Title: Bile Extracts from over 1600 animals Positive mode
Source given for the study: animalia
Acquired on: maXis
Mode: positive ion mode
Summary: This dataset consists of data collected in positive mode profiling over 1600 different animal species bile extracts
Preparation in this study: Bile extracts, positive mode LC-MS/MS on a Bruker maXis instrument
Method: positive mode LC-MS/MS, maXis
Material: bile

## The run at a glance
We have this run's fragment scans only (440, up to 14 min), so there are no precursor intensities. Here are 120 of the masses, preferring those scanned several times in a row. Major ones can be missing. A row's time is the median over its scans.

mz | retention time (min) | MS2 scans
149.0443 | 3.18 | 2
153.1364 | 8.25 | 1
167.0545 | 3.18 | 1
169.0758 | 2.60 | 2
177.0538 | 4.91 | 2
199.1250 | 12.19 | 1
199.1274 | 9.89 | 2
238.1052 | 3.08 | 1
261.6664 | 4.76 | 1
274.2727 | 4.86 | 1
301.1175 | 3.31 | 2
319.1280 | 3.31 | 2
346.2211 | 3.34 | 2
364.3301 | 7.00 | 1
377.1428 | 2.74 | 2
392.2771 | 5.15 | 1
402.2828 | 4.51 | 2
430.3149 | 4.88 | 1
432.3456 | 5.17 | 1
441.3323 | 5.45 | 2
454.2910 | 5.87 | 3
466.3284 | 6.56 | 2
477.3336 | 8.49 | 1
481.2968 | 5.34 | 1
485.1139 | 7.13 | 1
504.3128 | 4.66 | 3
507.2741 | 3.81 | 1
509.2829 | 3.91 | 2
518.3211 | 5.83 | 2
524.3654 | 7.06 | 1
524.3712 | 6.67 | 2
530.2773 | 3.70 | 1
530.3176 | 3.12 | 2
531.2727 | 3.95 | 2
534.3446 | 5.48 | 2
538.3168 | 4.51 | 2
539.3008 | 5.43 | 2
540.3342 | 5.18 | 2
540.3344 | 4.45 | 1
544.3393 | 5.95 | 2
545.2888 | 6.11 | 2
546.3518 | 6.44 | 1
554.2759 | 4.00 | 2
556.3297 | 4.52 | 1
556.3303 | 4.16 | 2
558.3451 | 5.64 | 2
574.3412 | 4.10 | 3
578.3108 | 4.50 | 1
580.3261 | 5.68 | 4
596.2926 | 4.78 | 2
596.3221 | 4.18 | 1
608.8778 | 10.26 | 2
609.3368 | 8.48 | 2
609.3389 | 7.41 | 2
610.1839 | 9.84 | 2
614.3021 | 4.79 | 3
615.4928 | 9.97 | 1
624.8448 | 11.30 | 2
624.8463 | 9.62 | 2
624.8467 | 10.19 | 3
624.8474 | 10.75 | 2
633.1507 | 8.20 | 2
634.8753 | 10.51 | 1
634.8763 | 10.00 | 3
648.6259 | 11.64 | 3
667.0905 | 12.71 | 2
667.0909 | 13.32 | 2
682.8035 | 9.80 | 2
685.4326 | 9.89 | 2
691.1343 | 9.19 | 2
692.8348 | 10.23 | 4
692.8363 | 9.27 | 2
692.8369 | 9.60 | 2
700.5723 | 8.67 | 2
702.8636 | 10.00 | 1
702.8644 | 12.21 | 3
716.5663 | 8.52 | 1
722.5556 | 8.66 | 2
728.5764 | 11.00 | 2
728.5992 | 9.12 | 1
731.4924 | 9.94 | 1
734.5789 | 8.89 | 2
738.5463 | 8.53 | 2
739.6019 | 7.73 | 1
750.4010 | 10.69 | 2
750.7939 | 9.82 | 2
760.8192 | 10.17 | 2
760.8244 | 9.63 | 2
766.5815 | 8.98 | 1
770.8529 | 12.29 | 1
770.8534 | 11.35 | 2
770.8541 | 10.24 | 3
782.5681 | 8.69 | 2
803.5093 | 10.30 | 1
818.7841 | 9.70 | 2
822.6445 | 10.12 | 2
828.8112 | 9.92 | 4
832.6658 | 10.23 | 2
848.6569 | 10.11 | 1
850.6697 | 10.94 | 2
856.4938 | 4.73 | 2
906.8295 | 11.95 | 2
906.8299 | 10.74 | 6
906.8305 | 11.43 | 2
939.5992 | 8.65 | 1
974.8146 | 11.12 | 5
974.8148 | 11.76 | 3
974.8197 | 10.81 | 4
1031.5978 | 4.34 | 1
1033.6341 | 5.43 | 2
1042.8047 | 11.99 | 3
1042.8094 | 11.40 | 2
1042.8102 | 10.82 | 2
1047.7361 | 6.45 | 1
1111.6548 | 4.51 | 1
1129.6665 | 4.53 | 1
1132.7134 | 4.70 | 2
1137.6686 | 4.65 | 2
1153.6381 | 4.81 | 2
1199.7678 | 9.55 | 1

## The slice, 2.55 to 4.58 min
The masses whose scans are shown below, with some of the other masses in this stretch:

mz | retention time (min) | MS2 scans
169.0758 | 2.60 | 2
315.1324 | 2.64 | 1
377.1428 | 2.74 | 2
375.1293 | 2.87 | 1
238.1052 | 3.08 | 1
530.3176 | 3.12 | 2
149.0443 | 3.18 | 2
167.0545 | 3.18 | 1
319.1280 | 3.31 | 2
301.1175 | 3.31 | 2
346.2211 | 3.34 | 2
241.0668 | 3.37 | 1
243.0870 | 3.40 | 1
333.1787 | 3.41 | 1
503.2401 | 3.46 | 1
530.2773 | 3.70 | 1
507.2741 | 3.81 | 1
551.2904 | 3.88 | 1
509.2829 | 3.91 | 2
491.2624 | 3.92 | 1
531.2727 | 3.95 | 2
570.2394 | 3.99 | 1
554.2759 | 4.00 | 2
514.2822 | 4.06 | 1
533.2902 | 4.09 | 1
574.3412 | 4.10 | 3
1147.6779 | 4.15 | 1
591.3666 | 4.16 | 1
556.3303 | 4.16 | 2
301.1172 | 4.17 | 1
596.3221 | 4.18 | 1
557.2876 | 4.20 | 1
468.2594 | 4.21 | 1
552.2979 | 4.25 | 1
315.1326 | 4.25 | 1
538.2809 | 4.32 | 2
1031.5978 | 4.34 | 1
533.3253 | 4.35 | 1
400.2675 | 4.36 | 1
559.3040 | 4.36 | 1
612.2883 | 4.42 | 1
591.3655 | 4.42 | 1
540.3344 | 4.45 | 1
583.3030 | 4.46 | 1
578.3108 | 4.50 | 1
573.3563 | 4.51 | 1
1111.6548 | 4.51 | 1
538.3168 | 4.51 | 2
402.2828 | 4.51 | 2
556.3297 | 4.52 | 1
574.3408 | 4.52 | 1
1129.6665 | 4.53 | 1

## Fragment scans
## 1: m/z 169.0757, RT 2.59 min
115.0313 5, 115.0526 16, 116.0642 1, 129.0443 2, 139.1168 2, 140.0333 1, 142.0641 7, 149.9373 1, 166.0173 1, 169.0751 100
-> C11H9N2+; most likely C11H8N2 as [M+H]+. No structure assigned. A better scan would help confirm this.
Structure candidates for C11H8N2 [M+H]+, most likely first: Norharman, c1ccc2c(c1)[nH]c1cnccc12: 27%; Carboline, c1ccc2c(c1)[nH]c1ncccc12: 11%; something else: 62%
Peak formulas, by exact mass: 115.0526 C9H7+ (loss of C2H2N2); 129.0443 C8H5N2+ (loss of C3H4); 142.0641 C10H8N+ (loss of HCN); 169.0751 precursor

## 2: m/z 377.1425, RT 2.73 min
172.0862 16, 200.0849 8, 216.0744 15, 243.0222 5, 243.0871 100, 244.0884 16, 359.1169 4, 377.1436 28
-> Best structure, with high confidence: Riboflavin, Cc1cc2nc3c(=O)[nH]c(=O)nc-3n(CC(O)C(O)C(O)CO)c2cc1C (C17H20N4O6, [M+H]+).
Structure candidates for C17H20N4O6 [M+H]+, most likely first: Riboflavin, Cc1cc2nc3c(=O)[nH]c(=O)nc-3n(CC(O)C(O)C(O)CO)c2cc1C: 93%; something else: 7%
Peak formulas, by exact mass: 172.0862 C10H10N3+; 216.0744 C11H10N3O2+; 377.1436 precursor

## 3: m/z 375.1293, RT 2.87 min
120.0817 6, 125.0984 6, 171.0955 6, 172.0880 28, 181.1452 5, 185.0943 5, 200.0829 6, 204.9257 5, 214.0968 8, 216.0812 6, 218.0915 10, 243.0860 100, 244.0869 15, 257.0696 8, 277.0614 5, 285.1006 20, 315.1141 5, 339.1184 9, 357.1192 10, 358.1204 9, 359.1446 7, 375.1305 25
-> C17H19N4O6+; most likely C17H18N4O6 as [M+H]+. No structure assigned.
Structure candidates for C17H18N4O6 [M+H]+, most likely first: 1-(a-ribofuranosyl)-lumichrome, Cc1cc2nc3c(=O)[nH]c(=O)n(C4OC(CO)C(O)C4O)c3nc2cc1C: 23%; Cc1cc2nc3c(=O)[nH]c(=O)nc-3n(C3OC(CO)C(O)C3O)c2cc1C: 6%; Vitamin B2 aldehyde, Cc1cc2nc3c(=O)[nH]c(=O)nc-3n(CC(O)C(O)C(O)C=O)c2cc1C: 5%; Cc1cc2nc3c(=O)n(C4OC(CO)C(O)C4O)c(=O)nc-3[nH]c2cc1C (in silico): 5%; Cc1cc2nc3c(=O)[nH]c(=O)nc-3n(CC3OC(O)C(O)C3O)c2cc1C: 4%; something else: 57%
Peak formulas, by exact mass: 172.0880 C12H12O+•; 185.0943 C13H13O+; 214.0968 C12H12N3O+; 216.0812 C16H10N+; 218.0915 C11H12N3O2+; 243.0860 C12H11N4O2+; 277.0614 C16H9N2O3+; 357.1192 C17H17N4O5+ (loss of H2O); 375.1305 precursor

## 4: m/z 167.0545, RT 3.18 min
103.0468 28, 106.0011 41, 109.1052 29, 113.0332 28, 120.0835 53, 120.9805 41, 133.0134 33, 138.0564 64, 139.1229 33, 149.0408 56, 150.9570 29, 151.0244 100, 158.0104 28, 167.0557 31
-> Tentative composition C5H11O6+. A better scan would help confirm this. Much of the strong signal is not assigned to this ion.

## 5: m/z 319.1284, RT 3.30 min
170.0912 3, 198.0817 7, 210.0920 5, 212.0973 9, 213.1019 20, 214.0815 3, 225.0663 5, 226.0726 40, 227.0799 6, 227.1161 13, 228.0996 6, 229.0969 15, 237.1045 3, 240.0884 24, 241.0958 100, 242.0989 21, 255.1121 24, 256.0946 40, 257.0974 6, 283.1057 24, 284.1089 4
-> C16H19N2O5+; most likely C16H18N2O5 as [M+H]+. No structure assigned.
Structure candidates for C16H18N2O5 [M+H]+, most likely first: C=CC1=C(C)C(O)(C=C2NC(=O)C(CCC(=O)O)=C2C)NC1=O: 10%; C=CC1=C(C)C(=O)NC1(O)C=C1NC(=O)C(CCC(=O)O)=C1C: 8%; C=CC1=C(C)C(=O)NC1=CC1(O)NC(=O)C(CCC(=O)O)=C1C: 5%; something else: 77%
Peak formulas, by exact mass: 210.0920 C14H12NO+; 213.1019 C13H13N2O+; 225.0663 C13H9N2O2+; 226.0726 C13H10N2O2+•; 227.0799 C13H11N2O2+ (loss of C3H8O3); 227.1161 C14H15N2O+ (loss of C2H4O4); 228.0996 C14H14NO2+ (loss of C2H5NO3); 229.0969 C13H13N2O2+ (loss of C3H6O3); 240.0884 C14H12N2O2+•; 241.0958 C14H13N2O2+ (loss of C2H6O3); 255.1121 C15H15N2O2+ (loss of CH2O2 + H2O); 256.0946 C15H14NO3+ (loss of CH5NO2); 283.1057 C16H15N2O3+ (loss of 2 H2O)

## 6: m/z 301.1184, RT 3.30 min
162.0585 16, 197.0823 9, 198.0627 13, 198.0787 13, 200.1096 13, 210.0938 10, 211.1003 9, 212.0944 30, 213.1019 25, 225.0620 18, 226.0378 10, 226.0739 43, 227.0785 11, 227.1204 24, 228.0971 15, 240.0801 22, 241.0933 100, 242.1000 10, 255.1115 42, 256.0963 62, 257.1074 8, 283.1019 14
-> Appears at about the same time as scan 5, and together they fit one molecule, C16H18N2O5, as [M+H]+ there and [M+H-H2O]+ here. So this ion is probably C16H17N2O4+.

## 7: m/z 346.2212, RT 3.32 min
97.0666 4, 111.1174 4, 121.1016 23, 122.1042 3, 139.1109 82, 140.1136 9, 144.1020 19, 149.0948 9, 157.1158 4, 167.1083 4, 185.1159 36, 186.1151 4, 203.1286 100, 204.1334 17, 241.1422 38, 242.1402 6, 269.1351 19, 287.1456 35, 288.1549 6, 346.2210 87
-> Ion formula C17H32NO6+; adduct and structure open.
Peak formulas, by exact mass: 111.1174 C8H15+; 121.1016 C9H13+; 139.1109 C9H15O+; 144.1020 C7H14NO2+; 149.0948 C10H13O+; 185.1159 C10H17O3+; 241.1422 C13H21O4+; 269.1351 C14H21O5+; 287.1456 C14H23O6+ (loss of C3H9N); 346.2210 precursor

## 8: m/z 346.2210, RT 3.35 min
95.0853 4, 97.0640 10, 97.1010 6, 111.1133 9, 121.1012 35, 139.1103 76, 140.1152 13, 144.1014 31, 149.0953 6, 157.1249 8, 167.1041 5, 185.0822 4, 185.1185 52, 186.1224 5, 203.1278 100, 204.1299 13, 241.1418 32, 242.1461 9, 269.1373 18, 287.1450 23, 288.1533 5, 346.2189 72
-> A weak lead: CAR 10:1;O2, C17H31NO6, [M+H]+.
Peak formulas, by exact mass: 95.0853 C7H11+; 97.0640 C6H9O+; 97.1010 C7H13+; 121.1012 C9H13+; 139.1103 C9H15O+; 144.1014 C7H14NO2+; 149.0953 C10H13O+; 185.1185 C13H15N+•; 203.1278 C10H19O4+; 241.1418 C13H21O4+; 269.1373 C14H21O5+; 346.2189 precursor

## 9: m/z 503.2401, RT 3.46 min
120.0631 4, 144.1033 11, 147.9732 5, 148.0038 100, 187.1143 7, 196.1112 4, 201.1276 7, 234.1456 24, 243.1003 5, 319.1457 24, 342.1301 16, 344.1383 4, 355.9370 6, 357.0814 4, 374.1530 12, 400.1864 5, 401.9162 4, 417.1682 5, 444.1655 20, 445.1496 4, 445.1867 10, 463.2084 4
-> C21H40N2NaO8S+; most likely C21H40N2O8S as [M+Na]+. No structure assigned.
Structure candidates for C21H40N2O8S [M+Na]+, most likely first: C[N+](C)(C)CC(CC(=O)[O-])OC(=O)CCCCCCCCCCC(=O)NCCS(=O)(=O)O (in silico): 22%; something else: 78%
Peak formulas, by exact mass: 148.0038 C2H7NNaO3S+; 187.1143 C10H19OS+; 201.1276 C14H17O+; 234.1456 C12H21NNaO2+; 319.1457 C11H24N2NaO7+; 344.1383 C12H26NO8S+; 444.1655 C18H31NNaO8S+ (loss of C3H9N); 445.1867 C19H34NaO8S+ (loss of C2H6N2)

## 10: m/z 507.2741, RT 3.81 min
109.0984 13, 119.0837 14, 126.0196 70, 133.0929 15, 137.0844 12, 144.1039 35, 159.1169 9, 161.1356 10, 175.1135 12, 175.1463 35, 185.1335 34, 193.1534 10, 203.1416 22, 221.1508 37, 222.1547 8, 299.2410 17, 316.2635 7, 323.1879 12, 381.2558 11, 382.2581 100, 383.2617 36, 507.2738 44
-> Tentative composition C23H43N2O8S+.
Structure candidates for C23H42N2O8S [M+H]+, most likely first: C[N+](C)(C)CC(CC(=O)[O-])OC(=O)CCCCCCCC=CCCCC(=O)NCCS(=O)(=O)O (in silico): 19%; something else: 81%
Peak formulas, by exact mass: 159.1169 C12H15+; 161.1356 C9H21S+; 175.1135 C9H19OS+; 175.1463 C13H19+; 185.1335 C11H21S+; 193.1534 C8H21N2O3+; 203.1416 C14H19O+; 221.1508 C14H21O2+; 299.2410 C18H35OS+; 323.1879 C15H31O5S+; 507.2738 precursor

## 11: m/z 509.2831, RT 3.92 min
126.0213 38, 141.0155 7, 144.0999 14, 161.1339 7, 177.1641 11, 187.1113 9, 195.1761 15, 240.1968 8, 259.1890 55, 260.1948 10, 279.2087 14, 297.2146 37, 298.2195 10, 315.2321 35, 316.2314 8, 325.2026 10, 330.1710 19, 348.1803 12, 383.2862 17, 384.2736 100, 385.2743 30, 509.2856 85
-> No formula scored well. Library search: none.

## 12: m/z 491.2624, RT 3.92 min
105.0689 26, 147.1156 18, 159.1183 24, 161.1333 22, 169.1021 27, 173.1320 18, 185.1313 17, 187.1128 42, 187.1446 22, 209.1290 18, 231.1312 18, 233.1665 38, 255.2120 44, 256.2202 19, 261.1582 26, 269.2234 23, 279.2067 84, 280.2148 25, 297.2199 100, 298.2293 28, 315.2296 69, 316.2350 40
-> Tentative composition C27H39O8+. A better scan would help confirm this.

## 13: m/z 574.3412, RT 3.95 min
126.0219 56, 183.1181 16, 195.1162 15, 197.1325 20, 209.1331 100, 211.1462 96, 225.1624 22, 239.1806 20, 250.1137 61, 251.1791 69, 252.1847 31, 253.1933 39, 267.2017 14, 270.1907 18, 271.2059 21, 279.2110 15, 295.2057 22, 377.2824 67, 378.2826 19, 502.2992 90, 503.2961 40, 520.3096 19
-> C29H52NO8S+; most likely C29H51NO8S as [M+H]+. No structure assigned. Class: Steroids and steroid derivatives.
Peak formulas, by exact mass: 126.0219 C2H8NO3S+; 183.1181 C11H19S+; 195.1162 C15H15+; 197.1325 C15H17+; 209.1331 C16H17+; 211.1462 C16H19+; 225.1624 C17H21+; 239.1806 C15H27S+; 251.1791 C19H23+; 253.1933 C19H25+; 377.2824 C27H37O+; 502.2992 C29H44NO4S+; 520.3096 C29H46NO5S+ (loss of 3 H2O)

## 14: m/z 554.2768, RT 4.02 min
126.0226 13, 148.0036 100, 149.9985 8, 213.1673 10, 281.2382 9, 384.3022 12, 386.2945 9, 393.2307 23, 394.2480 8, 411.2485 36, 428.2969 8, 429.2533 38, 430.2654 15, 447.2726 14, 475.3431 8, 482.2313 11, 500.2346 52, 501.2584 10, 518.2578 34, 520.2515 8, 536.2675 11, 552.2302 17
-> C26H45NNaO8S+; most likely C26H45NO8S as [M+Na]+. No structure assigned. Class: Steroids and steroid derivatives.
Structure candidates for C26H45NO8S [M+Na]+, most likely first: CC(CCC(=O)NCCS(=O)(=O)O)C1CCC2C3C(O)C(O)C4CC(O)CCC4(C)C3CC(O)C12C (in silico): 10%; CC(CCC(=O)NCCS(=O)(=O)O)C1CCC2C3C(O)CC4C(O)C(O)CCC4(C)C3CC(O)C12C: 5%; CC(CCC(=O)NCCS(=O)(=O)O)C1CCC2C3C(O)CC4CC(O)C(O)CC4(C)C3CC(O)C12C (in silico): 3%; something else: 82%
Peak formulas, by exact mass: 126.0226 C2H8NO3S+; 148.0036 C2H7NNaO3S+; 149.9985 C5H5NNaOS+; 213.1673 C13H25S+; 393.2307 C19H37O6S+; 430.2654 C24H39NaO5+•

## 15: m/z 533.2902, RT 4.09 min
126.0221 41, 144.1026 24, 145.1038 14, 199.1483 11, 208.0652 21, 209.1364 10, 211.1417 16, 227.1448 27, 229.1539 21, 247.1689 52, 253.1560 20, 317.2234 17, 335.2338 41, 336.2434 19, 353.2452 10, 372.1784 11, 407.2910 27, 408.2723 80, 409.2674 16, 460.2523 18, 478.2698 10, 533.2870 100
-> No formula scored well. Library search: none.

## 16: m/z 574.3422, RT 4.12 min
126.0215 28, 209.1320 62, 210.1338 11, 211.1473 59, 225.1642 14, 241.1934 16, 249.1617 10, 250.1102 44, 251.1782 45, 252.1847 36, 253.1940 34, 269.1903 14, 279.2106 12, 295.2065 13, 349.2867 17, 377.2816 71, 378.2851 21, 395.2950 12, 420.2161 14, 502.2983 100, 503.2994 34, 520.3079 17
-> C29H52NO8S+; most likely C29H51NO8S as [M+H]+. No structure assigned.
Peak formulas, by exact mass: 126.0215 C2H8NO3S+; 209.1320 C16H17+; 211.1473 C16H19+; 225.1642 C17H21+; 241.1934 C18H25+; 249.1617 C19H21+; 250.1102 C10H20NO4S+; 251.1782 C19H23+; 252.1847 C19H24+•; 253.1940 C19H25+; 349.2867 C26H37+; 377.2816 C27H37O+; 502.2983 C29H44NO4S+; 520.3079 C29H46NO5S+ (loss of 3 H2O)

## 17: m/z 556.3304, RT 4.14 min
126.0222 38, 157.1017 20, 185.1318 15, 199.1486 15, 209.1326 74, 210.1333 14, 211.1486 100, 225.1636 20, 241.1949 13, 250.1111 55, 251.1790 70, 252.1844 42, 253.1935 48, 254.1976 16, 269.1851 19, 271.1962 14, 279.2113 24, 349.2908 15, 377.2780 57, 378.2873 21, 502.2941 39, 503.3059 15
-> Comes out with scan 13, and together they fit one molecule, C29H51NO8S, as [M+H]+ there and [M+H-H2O]+ here. That would make the ion C29H50NO7S+.
Structure candidates for C29H49NO7S [M+H]+, most likely first: CC(CCCC(C)C1CCC2C3C(O)CC4CC(=O)CCC4(C)C3CC(O)C12C)C(=O)NCCS(=O)(=O)O (in silico): 10%; something else: 90%
Peak formulas, by exact mass: 126.0222 C2H8NO3S+; 157.1017 C12H13+; 185.1318 C14H17+; 199.1486 C15H19+; 209.1326 C16H17+; 211.1486 C16H19+; 225.1636 C17H21+; 241.1949 C18H25+; 250.1111 C10H20NO4S+; 251.1790 C19H23+; 252.1844 C19H24+•; 253.1935 C19H25+; 378.2873 C27H38O+•; 502.2941 C29H44NO4S+ (loss of 3 H2O); 503.3059 C29H45NO4S+•

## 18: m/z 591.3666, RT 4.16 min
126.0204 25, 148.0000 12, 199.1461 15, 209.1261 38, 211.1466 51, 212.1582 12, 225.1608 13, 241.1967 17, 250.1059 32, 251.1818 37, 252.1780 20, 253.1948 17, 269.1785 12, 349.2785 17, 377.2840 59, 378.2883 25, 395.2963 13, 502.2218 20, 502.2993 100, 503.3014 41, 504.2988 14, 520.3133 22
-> This mass peaks at the same time as that of scan 13, and together they fit one molecule, C29H51NO8S, as [M+H]+ there and [M+NH4]+ here. The ion is then C29H55N2O8S+.
Peak formulas, by exact mass: 199.1461 C15H19+; 209.1261 C11H17N2O2+; 211.1466 C16H19+; 241.1967 C15H29S+; 250.1059 C13H16NO4+; 251.1818 C16H27S+; 253.1948 C19H25+; 502.2993 C29H44NO4S+; 504.2988 C25H46NO7S+ (loss of C4H9NO)

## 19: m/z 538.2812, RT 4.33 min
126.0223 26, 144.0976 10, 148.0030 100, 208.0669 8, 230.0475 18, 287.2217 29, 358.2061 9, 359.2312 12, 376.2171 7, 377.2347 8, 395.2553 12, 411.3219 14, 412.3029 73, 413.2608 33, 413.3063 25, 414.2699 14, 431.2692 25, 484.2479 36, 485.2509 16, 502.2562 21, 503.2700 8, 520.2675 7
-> Likely Taurocholic acid, CC(CCC(=O)NCCS(=O)(=O)O)C1CCC2C3C(O)CC4CC(O)CCC4(C)C3CC(O)C12C or a close isomer (C26H45NO7S, [M+Na]+).
Peak formulas, by exact mass: 126.0223 C2H8NO3S+; 230.0475 C9H12NO4S+; 287.2217 C16H31O4+; 377.2347 C19H37O5S+; 413.2608 C22H39NO4S+•; 414.2699 C24H39NaO4+•; 520.2675 C26H43NNaO6S+ (loss of H2O)

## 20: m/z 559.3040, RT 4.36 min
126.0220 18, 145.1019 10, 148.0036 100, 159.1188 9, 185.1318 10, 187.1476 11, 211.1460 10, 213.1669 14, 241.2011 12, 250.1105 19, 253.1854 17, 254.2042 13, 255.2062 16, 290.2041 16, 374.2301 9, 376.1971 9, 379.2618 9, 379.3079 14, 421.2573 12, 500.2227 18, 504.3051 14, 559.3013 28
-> Tentative composition C26H49NaO9P+. Another ion of the same compound would help confirm this.
Peak formulas, by exact mass: 185.1318 C14H17+; 187.1476 C14H19+; 559.3013 precursor

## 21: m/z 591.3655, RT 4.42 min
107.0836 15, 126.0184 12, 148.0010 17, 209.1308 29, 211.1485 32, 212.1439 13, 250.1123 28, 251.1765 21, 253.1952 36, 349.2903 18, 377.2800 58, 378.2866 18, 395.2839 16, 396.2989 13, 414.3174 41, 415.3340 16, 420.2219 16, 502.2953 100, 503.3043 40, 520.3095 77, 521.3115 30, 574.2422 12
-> [M+NH4]+ of C29H51NO8S; a weak lead is CC(CCC(O)C(C)C(=O)NCCS(=O)(=O)O)C1CCC2C3C(O)CC4CC(O)CCC4(C)C3CC(O)C12C or something close to it.
Structure candidates for C29H51NO8S [M+NH4]+, most likely first: CC(CCC(O)C(C)C(=O)NCCS(=O)(=O)O)C1CCC2C3C(O)CC4CC(O)CCC4(C)C3CC(O)C12C: 24%; something else: 76%
Peak formulas, by exact mass: 126.0184 C5H4NO3+; 211.1485 C16H19+; 212.1439 C15H18N+; 250.1123 C13H18N2OS+•; 253.1952 C19H25+; 349.2903 C23H41S+; 415.3340 C23H47N2O2S+; 502.2953 C29H44NO4S+; 520.3095 C29H46NO5S+

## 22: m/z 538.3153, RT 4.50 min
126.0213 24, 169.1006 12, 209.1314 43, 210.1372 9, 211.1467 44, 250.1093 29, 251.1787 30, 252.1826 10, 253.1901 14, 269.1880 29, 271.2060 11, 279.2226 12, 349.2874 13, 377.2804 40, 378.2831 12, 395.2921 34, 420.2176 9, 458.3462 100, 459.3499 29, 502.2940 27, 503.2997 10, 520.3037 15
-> Tentative composition C29H48NO6S+.
Peak formulas, by exact mass: 126.0213 C2H8NO3S+; 169.1006 C13H13+; 209.1314 C16H17+; 211.1467 C16H19+; 250.1093 C10H20NO4S+; 251.1787 C19H23+; 269.1880 C19H25O+; 349.2874 C26H37+; 377.2804 C27H37O+; 395.2921 C27H39O2+; 420.2176 C23H34NO4S+; 502.2940 C29H44NO4S+ (loss of 2 H2O); 520.3037 C29H46NO5S+ (loss of H2O)

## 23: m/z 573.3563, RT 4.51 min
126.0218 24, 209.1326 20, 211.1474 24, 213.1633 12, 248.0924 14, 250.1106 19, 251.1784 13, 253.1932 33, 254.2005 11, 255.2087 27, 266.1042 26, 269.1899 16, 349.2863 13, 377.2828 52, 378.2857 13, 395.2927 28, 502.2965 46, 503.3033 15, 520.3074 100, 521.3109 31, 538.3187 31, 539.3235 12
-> Tentative composition C29H53N2O7S+. Another ion of the same compound would help confirm this.
Peak formulas, by exact mass: 126.0218 C2H8NO3S+; 209.1326 C16H17+; 211.1474 C16H19+; 213.1633 C16H21+; 250.1106 C10H20NO4S+; 253.1932 C19H25+; 254.2005 C19H26+•; 255.2087 C19H27+; 266.1042 C10H20NO5S+; 269.1899 C19H25O+; 502.2965 C29H44NO4S+; 503.3033 C26H47O7S+ (loss of C3H6N2); 520.3074 C29H46NO5S+ (loss of 2 H2O + NH3); 538.3187 C29H48NO6S+ (loss of H2O + NH3)

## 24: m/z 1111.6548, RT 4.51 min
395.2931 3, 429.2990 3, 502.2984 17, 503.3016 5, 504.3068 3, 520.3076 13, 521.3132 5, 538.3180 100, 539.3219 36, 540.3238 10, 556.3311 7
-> Tentative composition C58H99N2O14S2+. A better scan would help confirm this. Much of the strong signal is not assigned to this ion.

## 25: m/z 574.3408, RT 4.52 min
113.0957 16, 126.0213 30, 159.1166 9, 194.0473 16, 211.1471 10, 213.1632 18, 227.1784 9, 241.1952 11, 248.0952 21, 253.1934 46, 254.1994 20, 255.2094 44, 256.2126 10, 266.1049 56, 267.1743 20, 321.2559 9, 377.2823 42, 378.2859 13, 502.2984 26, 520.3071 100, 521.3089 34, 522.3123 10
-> Level 3: C29H51NO8S | [M+H]+ | CC(CCC(O)C(C)C(=O)NCCS(=O)(=O)O)C1CCC2C3C(O)CC4CC(O)CCC4(C)C3CC(O)C12C or isomer.
Peak formulas, by exact mass: 126.0213 C2H8NO3S+; 159.1166 C12H15+; 211.1471 C16H19+; 213.1632 C16H21+; 227.1784 C17H23+; 241.1952 C18H25+; 248.0952 C10H18NO4S+; 253.1934 C19H25+; 255.2094 C19H27+; 267.1743 C19H23O+; 377.2823 C27H37O+; 502.2984 C29H44NO4S+; 520.3071 C29H46NO5S+ (loss of 3 H2O)

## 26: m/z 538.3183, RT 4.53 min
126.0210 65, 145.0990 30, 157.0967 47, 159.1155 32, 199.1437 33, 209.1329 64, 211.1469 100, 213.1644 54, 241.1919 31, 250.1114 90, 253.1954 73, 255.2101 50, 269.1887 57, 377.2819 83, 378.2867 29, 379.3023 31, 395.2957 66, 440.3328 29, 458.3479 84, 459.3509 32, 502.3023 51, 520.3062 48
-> Appears at about the same time as scan 25, and the two masses fit one molecule, C29H51NO8S, as [M+H]+ there and [M+H-2H2O]+ here. So this ion is probably C29H48NO6S+.
Peak formulas, by exact mass: 126.0210 C2H8NO3S+; 159.1155 C12H15+; 209.1329 C16H17+; 211.1469 C16H19+; 213.1644 C16H21+; 250.1114 C10H20NO4S+; 255.2101 C19H27+; 269.1887 C19H25O+; 377.2819 C27H37O+; 440.3328 C25H46NO5+ (loss of C4H2OS); 520.3062 C29H46NO5S+ (loss of H2O)

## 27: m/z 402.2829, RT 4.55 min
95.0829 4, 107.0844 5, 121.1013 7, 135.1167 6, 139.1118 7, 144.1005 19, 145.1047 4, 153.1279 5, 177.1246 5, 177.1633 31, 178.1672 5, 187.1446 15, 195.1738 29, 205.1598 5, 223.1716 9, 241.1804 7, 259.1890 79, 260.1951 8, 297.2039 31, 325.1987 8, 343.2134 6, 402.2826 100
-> C21H40NO6+; most likely C21H39NO6 as [M+H]+. No structure assigned. A better scan would help confirm this.
Peak formulas, by exact mass: 107.0844 C8H11+; 121.1013 C9H13+; 135.1167 C10H15+; 139.1118 C9H15O+; 144.1005 C7H14NO2+; 153.1279 C10H17O+; 177.1633 C13H21+; 195.1738 C13H23O+; 241.1804 C14H25O3+; 259.1890 C14H27O4+; 297.2039 C17H29O4+; 325.1987 C18H29O5+; 402.2826 precursor

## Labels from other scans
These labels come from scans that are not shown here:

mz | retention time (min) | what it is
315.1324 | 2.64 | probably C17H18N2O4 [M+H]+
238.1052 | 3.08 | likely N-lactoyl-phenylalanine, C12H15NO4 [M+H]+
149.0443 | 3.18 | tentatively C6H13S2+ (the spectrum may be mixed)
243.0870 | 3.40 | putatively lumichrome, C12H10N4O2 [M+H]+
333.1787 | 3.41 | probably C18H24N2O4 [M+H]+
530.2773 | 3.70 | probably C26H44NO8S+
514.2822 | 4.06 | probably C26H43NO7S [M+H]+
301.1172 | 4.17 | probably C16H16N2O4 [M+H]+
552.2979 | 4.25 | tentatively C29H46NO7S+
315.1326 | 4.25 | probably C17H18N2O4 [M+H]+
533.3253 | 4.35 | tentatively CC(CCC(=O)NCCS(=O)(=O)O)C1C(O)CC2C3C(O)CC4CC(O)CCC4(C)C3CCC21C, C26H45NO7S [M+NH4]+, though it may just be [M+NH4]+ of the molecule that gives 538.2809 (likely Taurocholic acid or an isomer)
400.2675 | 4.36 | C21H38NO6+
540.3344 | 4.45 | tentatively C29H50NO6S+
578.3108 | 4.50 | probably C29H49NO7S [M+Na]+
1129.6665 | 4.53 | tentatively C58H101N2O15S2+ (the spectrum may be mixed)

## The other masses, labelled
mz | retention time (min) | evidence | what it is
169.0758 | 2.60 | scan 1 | probably C11H8N2 [M+H]+
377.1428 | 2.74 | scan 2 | Riboflavin, C17H20N4O6 [M+H]+
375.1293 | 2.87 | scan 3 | probably C17H18N4O6 [M+H]+
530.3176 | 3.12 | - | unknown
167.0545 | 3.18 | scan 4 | tentatively C5H11O6+ (the spectrum may be mixed)
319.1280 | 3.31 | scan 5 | probably C16H18N2O5 [M+H]+
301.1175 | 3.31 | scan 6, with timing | probably [M+H-H2O]+ of the molecule that gives 319.1280 (C16H18N2O5)
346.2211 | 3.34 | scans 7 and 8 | tentatively CAR 10:1;O2, C17H31NO6 [M+H]+
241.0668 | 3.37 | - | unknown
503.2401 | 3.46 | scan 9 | probably C21H40N2O8S [M+Na]+
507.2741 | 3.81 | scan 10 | tentatively C23H43N2O8S+
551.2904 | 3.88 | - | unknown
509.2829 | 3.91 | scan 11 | unknown
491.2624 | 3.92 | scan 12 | tentatively C27H39O8+
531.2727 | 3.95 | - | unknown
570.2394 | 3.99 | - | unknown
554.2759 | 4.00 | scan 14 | probably C26H45NO8S [M+Na]+
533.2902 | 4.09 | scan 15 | unknown
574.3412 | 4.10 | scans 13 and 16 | probably C29H51NO8S [M+H]+
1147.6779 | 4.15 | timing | probably [2M+H]+ of the molecule that gives 574.3412 (C29H51NO8S)
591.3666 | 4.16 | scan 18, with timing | probably [M+NH4]+ of the molecule that gives 574.3412 (C29H51NO8S)
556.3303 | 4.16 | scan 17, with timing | probably [M+H-H2O]+ of the molecule that gives 574.3412 (C29H51NO8S)
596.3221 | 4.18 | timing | probably [M+Na]+ of the molecule that gives 574.3412 (C29H51NO8S)
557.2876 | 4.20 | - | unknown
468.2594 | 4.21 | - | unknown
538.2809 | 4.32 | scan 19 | likely Taurocholic acid or an isomer, C26H45NO7S [M+Na]+
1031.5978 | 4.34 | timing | probably [2M+H]+ of the molecule that gives 538.2809 (likely Taurocholic acid or an isomer)
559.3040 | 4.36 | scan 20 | tentatively C26H49NaO9P+
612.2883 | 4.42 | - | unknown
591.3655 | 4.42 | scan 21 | tentatively CC(CCC(O)C(C)C(=O)NCCS(=O)(=O)O)C1CCC2C3C(O)CC4CC(O)CCC4(C)C3CC(O)C12C or an isomer, C29H51NO8S [M+NH4]+
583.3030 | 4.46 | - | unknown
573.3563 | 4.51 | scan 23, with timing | probably [M+NH4]+ of the molecule that gives 578.3108 (C29H49NO7S)
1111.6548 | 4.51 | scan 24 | tentatively C58H99N2O14S2+ (the spectrum may be mixed)
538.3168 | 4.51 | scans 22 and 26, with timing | probably [M+H-2H2O]+ of the molecule that gives 574.3408 (C29H51NO8S)
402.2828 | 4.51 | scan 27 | probably C21H39NO6 [M+H]+
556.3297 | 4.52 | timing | probably [M+H]+ of the molecule that gives 578.3108 (C29H49NO7S)
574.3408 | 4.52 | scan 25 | tentatively CC(CCC(O)C(C)C(=O)NCCS(=O)(=O)O)C1CCC2C3C(O)CC4CC(O)CCC4(C)C3CC(O)C12C or an isomer, C29H51NO8S [M+H]+

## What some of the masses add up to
- At 3.31 min, 2 masses probably come from one molecule, C16H18N2O5: 319.1280 [M+H]+ and 301.1175 [M+H-H2O]+.
- At 4.10 min, 5 masses probably come from one molecule, C29H51NO8S: 574.3412 [M+H]+, 596.3221 [M+Na]+, 591.3666 [M+NH4]+, 556.3303 [M+H-H2O]+ and 1147.6779 [2M+H]+.
- At 4.32 min, 2 masses probably come from one molecule, likely Taurocholic acid or an isomer (C26H45NO7S): 538.2809 [M+Na]+ and 1031.5978 [2M+H]+.
- At 4.50 min, 3 masses probably come from one molecule, C29H49NO7S: 578.3108 [M+Na]+, 556.3297 [M+H]+ and 573.3563 [M+NH4]+.
- At 4.52 min, 2 masses probably come from one molecule, tentatively CC(CCC(O)C(C)C(=O)NCCS(=O)(=O)O)C1CCC2C3C(O)CC4CC(O)CCC4(C)C3CC(O)C12C or an isomer (C29H51NO8S): 574.3408 [M+H]+ and 538.3168 [M+H-2H2O]+.